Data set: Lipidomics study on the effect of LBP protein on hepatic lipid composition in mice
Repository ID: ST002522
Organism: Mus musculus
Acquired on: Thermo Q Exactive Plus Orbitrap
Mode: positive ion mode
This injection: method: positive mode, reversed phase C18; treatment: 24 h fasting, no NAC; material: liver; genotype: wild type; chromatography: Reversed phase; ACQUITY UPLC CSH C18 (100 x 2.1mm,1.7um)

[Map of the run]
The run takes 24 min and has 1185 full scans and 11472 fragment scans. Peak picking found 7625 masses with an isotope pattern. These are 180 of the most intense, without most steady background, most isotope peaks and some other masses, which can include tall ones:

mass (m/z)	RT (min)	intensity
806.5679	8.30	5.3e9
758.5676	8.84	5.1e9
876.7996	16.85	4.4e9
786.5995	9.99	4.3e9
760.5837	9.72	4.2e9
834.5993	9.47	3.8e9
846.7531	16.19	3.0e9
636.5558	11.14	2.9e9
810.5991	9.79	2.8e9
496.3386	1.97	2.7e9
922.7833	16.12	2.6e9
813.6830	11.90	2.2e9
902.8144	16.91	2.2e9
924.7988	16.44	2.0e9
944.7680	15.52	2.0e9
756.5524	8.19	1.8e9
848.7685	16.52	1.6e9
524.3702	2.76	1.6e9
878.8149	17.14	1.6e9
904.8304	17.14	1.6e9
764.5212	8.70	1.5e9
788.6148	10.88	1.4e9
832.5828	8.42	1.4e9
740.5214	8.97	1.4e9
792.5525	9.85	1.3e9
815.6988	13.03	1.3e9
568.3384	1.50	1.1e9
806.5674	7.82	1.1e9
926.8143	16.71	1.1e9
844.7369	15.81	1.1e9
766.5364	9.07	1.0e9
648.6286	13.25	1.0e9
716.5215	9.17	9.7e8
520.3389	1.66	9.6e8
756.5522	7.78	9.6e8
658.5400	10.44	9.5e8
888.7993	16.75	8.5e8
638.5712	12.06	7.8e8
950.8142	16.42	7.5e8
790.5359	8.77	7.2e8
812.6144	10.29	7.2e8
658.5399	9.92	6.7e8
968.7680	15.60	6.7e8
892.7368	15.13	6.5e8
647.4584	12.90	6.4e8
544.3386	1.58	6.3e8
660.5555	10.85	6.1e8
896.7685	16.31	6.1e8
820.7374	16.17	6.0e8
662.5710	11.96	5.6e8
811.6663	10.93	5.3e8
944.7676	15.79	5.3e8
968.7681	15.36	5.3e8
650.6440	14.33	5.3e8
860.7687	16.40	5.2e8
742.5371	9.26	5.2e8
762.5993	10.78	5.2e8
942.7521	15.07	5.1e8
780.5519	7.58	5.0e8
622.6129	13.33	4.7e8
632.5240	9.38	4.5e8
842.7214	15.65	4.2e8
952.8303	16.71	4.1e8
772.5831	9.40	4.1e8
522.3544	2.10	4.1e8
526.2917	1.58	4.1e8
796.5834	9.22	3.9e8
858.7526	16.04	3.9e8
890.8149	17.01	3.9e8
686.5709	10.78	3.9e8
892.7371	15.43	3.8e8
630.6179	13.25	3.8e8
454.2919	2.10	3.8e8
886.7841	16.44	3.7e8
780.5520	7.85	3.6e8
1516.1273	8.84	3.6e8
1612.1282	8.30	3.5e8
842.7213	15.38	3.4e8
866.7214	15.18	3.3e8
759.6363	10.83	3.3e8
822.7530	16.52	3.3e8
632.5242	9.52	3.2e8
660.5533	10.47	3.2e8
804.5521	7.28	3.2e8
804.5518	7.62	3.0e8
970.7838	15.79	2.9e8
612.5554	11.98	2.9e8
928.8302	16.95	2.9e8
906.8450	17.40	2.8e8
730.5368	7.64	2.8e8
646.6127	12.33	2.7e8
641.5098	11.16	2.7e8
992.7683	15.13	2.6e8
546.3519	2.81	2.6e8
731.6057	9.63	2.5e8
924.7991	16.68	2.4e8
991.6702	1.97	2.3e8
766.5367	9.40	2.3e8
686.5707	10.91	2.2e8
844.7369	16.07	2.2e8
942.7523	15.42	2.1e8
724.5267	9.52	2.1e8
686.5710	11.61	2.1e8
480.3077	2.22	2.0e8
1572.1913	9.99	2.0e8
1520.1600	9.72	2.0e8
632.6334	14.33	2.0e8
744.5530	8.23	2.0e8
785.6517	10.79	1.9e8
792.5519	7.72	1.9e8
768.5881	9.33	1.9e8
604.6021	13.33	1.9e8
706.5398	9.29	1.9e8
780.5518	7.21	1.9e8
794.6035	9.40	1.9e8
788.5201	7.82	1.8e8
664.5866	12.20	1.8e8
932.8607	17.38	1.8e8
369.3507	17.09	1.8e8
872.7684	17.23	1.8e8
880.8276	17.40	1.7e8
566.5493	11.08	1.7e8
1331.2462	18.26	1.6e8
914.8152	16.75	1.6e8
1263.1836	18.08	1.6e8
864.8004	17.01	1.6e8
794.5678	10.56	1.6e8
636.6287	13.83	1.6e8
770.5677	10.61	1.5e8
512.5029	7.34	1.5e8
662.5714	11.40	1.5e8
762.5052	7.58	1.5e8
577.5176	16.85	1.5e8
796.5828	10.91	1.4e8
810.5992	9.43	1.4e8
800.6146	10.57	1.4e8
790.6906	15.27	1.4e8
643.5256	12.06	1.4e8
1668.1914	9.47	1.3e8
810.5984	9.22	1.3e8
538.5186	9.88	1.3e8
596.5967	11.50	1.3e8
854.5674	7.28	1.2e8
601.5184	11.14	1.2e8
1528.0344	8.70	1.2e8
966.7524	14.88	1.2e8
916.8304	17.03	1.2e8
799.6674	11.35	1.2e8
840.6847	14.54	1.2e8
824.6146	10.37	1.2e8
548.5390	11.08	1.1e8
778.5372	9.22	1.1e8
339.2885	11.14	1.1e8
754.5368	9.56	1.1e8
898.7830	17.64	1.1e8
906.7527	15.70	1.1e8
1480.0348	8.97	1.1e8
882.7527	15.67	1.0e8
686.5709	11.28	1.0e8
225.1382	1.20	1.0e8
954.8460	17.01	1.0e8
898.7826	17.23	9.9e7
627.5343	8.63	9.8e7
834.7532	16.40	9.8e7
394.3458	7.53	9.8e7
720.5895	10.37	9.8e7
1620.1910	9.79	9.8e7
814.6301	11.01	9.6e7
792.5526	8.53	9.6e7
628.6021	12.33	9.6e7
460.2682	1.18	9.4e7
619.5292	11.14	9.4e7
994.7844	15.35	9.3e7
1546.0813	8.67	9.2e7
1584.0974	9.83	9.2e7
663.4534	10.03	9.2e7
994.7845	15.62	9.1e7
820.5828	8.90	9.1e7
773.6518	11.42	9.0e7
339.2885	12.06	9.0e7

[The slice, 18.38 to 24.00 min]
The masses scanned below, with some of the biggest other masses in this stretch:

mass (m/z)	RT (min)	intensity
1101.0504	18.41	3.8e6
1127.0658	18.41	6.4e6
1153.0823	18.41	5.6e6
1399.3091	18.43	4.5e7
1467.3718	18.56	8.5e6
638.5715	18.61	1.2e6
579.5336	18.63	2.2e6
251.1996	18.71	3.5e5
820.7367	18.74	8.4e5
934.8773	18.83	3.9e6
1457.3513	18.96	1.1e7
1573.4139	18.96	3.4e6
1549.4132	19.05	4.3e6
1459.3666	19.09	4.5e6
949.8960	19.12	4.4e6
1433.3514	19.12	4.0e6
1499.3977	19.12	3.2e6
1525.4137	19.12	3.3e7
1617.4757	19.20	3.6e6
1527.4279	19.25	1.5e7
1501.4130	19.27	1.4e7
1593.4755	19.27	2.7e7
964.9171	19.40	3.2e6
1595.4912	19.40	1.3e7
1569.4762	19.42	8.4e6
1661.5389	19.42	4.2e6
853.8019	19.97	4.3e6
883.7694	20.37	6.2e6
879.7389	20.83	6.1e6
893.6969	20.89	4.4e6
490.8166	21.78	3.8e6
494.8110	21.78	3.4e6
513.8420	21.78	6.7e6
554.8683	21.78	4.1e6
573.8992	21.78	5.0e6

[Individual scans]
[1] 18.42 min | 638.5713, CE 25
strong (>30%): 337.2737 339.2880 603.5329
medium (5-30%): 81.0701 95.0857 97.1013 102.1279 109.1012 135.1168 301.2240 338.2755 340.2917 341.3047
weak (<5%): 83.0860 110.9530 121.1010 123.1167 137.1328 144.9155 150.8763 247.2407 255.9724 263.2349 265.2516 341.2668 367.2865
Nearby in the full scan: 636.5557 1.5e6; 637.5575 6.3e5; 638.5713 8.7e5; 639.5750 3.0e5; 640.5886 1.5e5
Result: Ion formula C39H76NO5+; adduct and structure open.

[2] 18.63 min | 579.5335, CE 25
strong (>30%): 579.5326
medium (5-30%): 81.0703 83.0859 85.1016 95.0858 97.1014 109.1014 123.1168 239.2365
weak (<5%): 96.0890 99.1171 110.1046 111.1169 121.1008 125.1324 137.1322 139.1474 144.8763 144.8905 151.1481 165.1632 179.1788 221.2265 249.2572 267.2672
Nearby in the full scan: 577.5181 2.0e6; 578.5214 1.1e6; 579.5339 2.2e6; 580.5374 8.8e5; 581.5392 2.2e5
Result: Ion formula C37H71O4+; adduct and structure open.
Fragment ions:
m/z 579.5326 precursor
m/z 249.2572 C18H33+
m/z 239.2365 C16H31O+
m/z 221.2265 C16H29+
m/z 165.1632 C12H21+
m/z 151.1481 C11H19+
m/z 137.1322 C10H17+
m/z 125.1324 C9H17+
m/z 123.1168 C9H15+
m/z 111.1169 C8H15+
m/z 109.1014 C8H13+
m/z 99.1171 C7H15+
m/z 97.1014 C7H13+
m/z 95.0858 C7H11+
m/z 85.1016 C6H13+
m/z 83.0859 C6H11+
m/z 81.0703 C6H9+

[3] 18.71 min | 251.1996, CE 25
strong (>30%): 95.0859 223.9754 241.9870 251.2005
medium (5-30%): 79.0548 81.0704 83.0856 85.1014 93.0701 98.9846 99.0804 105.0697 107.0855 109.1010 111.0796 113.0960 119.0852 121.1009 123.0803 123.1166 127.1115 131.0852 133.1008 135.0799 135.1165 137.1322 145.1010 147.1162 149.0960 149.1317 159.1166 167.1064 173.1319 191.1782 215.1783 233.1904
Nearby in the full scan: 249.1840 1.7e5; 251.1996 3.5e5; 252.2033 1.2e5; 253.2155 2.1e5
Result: Ion formula C16H27O2+; adduct and structure open.
Fragment ions:
m/z 251.2005 precursor
m/z 233.1904 C16H25O+ (H2O lost)
m/z 173.1319 C13H17+
m/z 167.1064 C10H15O2+ (C6H12 lost)
m/z 149.0960 C10H13O+
m/z 147.1162 C11H15+
m/z 137.1322 C10H17+
m/z 135.1165 C10H15+
m/z 135.0799 C9H11O+
m/z 133.1008 C10H13+
m/z 131.0852 C10H11+
m/z 127.1115 C8H15O+
m/z 123.1166 C9H15+
m/z 123.0803 C8H11O+
m/z 121.1009 C9H13+
m/z 119.0852 C9H11+
m/z 113.0960 C7H13O+
m/z 109.1010 C8H13+
m/z 107.0855 C8H11+
m/z 105.0697 C8H9+
m/z 99.0804 C6H11O+
m/z 95.0859 C7H11+
m/z 93.0701 C7H9+
m/z 85.1014 C6H13+
m/z 83.0856 C6H11+
m/z 81.0704 C6H9+
m/z 79.0548 C6H7+

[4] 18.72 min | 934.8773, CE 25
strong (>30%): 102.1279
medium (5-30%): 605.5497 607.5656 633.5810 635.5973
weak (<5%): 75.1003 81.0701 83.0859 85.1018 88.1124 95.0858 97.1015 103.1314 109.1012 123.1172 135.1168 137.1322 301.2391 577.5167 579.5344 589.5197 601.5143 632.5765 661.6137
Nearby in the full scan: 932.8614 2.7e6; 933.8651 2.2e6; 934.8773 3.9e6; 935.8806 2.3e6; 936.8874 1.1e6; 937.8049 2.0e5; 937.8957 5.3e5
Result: Ion formula C59H116NO6+; adduct and structure open.
Fragment ions:
m/z 661.6137 C43H81O4+
m/z 635.5973 C41H79O4+
m/z 633.5810 C41H77O4+
m/z 607.5656 C39H75O4+
m/z 605.5497 C39H73O4+

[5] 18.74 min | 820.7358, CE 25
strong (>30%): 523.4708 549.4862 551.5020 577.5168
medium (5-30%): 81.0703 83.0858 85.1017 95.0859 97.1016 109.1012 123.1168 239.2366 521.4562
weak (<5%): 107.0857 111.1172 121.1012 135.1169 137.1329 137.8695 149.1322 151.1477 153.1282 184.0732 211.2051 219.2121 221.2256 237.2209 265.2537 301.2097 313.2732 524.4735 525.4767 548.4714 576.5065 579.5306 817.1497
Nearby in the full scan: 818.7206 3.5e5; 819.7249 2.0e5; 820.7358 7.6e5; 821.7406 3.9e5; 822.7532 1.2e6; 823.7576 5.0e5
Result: Ion formula C51H98NO6+; adduct and structure open.

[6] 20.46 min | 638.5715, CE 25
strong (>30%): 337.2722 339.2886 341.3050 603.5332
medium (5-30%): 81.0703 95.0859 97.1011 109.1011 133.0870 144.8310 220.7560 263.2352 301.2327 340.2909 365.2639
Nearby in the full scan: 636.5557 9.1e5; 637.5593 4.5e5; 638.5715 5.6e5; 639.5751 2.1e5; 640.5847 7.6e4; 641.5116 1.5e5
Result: Level 3: DG 36:2 | C39H72O5 | [M+NH4]+. Only the total of carbons and double bonds is known.
Fragment ions:
m/z 603.5332 C39H71O4+ (H2O + NH3 lost)
m/z 341.3050 C21H41O3+
m/z 339.2886 C21H39O3+
m/z 109.1011 C8H13+
m/z 97.1011 C7H13+
m/z 95.0859 C7H11+
m/z 81.0703 C6H9+

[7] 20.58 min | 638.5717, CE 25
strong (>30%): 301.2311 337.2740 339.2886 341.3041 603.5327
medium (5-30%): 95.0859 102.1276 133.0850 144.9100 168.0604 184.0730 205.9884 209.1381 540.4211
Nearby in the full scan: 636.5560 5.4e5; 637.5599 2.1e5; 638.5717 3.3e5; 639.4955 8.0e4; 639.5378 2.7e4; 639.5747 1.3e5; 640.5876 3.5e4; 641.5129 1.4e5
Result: Ion formula C39H76NO5+; adduct and structure open.

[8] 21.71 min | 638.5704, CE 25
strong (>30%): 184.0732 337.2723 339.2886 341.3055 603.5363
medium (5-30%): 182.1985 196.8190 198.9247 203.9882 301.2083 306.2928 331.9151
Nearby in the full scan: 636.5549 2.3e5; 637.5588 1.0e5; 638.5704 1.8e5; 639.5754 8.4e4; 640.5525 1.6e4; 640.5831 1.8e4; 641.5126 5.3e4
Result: Lipid: DG 36:2 (C39H72O5, [M+NH4]+).
Fragment ions:
m/z 603.5363 C39H71O4+ (H2O + NH3 lost)
m/z 341.3055 C21H41O3+
m/z 339.2886 C21H39O3+

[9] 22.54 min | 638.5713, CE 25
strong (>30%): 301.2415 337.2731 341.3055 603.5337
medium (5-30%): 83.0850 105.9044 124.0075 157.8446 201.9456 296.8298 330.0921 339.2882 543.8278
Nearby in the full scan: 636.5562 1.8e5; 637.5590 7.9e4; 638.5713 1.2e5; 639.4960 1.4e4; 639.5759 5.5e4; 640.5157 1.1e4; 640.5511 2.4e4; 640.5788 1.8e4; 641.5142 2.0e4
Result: Ion formula C39H76NO5+; adduct and structure open. Class: Glycerolipids.
Fragment ions:
m/z 603.5337 C39H71O4+ (H2O + NH3 lost)
m/z 341.3055 C21H41O3+
m/z 337.2731 C21H37O3+
m/z 301.2415 C20H31NO+•
m/z 83.0850 C6H11+

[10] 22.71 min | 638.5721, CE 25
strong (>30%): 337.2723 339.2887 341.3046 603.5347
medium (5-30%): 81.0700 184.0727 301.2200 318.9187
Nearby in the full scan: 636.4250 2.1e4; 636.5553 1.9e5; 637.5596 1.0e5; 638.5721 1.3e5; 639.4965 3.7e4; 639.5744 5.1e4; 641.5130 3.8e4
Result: [M+NH4]+ of DG 36:2, C39H72O5 (rule-based lipid annotation). Only the total of carbons and double bonds is known.
Fragment ions:
m/z 603.5347 C39H71O4+ (H2O + NH3 lost)
m/z 341.3046 C21H41O3+
m/z 339.2887 C21H39O3+
m/z 81.0700 C6H9+

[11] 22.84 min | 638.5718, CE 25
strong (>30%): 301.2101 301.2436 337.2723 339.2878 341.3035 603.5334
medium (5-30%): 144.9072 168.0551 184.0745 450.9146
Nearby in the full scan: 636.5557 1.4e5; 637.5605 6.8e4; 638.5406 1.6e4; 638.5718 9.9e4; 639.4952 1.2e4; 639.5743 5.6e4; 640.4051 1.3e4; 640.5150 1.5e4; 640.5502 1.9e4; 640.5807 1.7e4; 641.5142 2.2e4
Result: Fragments are those of a diacylglycerol. Mass fits DG 36:2, C39H72O5, as [M+NH4]+. Sum composition; the individual chains are not resolved.
Fragment ions:
m/z 603.5334 C39H71O4+ (H2O + NH3 lost)

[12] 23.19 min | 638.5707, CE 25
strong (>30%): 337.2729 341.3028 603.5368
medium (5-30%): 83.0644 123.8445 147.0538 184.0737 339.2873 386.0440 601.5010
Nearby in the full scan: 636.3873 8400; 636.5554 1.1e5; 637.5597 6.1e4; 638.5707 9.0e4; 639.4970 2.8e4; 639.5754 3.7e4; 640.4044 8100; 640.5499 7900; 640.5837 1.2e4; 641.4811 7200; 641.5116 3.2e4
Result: Ion C39H76NO5+, likely [M+NH4]+ of C39H72O5; structure open. Class: Glycerolipids. A better scan would help confirm this.
Fragment ions:
m/z 603.5368 C39H71O4+ (H2O + NH3 lost)
m/z 337.2729 C21H37O3+

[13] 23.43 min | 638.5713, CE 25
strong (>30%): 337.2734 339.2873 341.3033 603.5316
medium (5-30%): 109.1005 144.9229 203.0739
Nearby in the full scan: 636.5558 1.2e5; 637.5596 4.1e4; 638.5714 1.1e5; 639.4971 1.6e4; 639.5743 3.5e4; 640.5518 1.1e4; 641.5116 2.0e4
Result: Ion formula C39H76NO5+; adduct and structure open. A better scan would help confirm this.

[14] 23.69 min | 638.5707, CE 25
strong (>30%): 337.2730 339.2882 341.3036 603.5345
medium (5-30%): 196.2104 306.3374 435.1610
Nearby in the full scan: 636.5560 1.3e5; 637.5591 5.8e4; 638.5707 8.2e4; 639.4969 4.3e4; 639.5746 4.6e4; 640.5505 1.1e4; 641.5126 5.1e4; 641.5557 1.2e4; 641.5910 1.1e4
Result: [M+NH4]+ of DG 36:2, C39H72O5 (rule-based lipid annotation). Sum composition; the individual chains are not resolved.
Fragment ions:
m/z 603.5345 C39H71O4+ (H2O + NH3 lost)
m/z 337.2730 C21H37O3+

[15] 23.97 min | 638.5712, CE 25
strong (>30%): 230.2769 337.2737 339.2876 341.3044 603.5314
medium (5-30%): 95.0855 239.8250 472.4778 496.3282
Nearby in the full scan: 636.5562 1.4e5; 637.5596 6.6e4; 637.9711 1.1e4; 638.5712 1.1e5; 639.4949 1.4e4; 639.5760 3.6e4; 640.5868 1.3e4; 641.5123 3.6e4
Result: [M+NH4]+ of DG 36:2, C39H72O5 (rule-based lipid annotation). Sum composition; the individual chains are not resolved.
Fragment ions:
m/z 341.3044 C21H41O3+
m/z 337.2737 C21H37O3+
m/z 95.0855 C7H11+

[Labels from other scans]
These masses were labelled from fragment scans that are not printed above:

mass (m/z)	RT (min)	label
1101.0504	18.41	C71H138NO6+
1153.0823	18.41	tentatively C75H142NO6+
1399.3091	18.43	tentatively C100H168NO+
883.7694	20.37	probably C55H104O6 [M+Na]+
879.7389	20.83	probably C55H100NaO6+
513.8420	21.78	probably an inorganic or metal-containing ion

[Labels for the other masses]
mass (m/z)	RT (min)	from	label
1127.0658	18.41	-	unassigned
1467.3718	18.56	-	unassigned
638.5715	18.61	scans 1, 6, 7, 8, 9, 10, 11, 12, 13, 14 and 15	DG 36:2, C39H72O5 [M+NH4]+
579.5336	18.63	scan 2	C37H71O4+
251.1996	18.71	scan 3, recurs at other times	C16H27O2+ (perhaps background, or a peak's tail)
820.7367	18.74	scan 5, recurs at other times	probably C51H98NO6+ (perhaps background, or a peak's tail)
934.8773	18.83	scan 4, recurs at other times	C59H116NO6+ (perhaps background, or a peak's tail)
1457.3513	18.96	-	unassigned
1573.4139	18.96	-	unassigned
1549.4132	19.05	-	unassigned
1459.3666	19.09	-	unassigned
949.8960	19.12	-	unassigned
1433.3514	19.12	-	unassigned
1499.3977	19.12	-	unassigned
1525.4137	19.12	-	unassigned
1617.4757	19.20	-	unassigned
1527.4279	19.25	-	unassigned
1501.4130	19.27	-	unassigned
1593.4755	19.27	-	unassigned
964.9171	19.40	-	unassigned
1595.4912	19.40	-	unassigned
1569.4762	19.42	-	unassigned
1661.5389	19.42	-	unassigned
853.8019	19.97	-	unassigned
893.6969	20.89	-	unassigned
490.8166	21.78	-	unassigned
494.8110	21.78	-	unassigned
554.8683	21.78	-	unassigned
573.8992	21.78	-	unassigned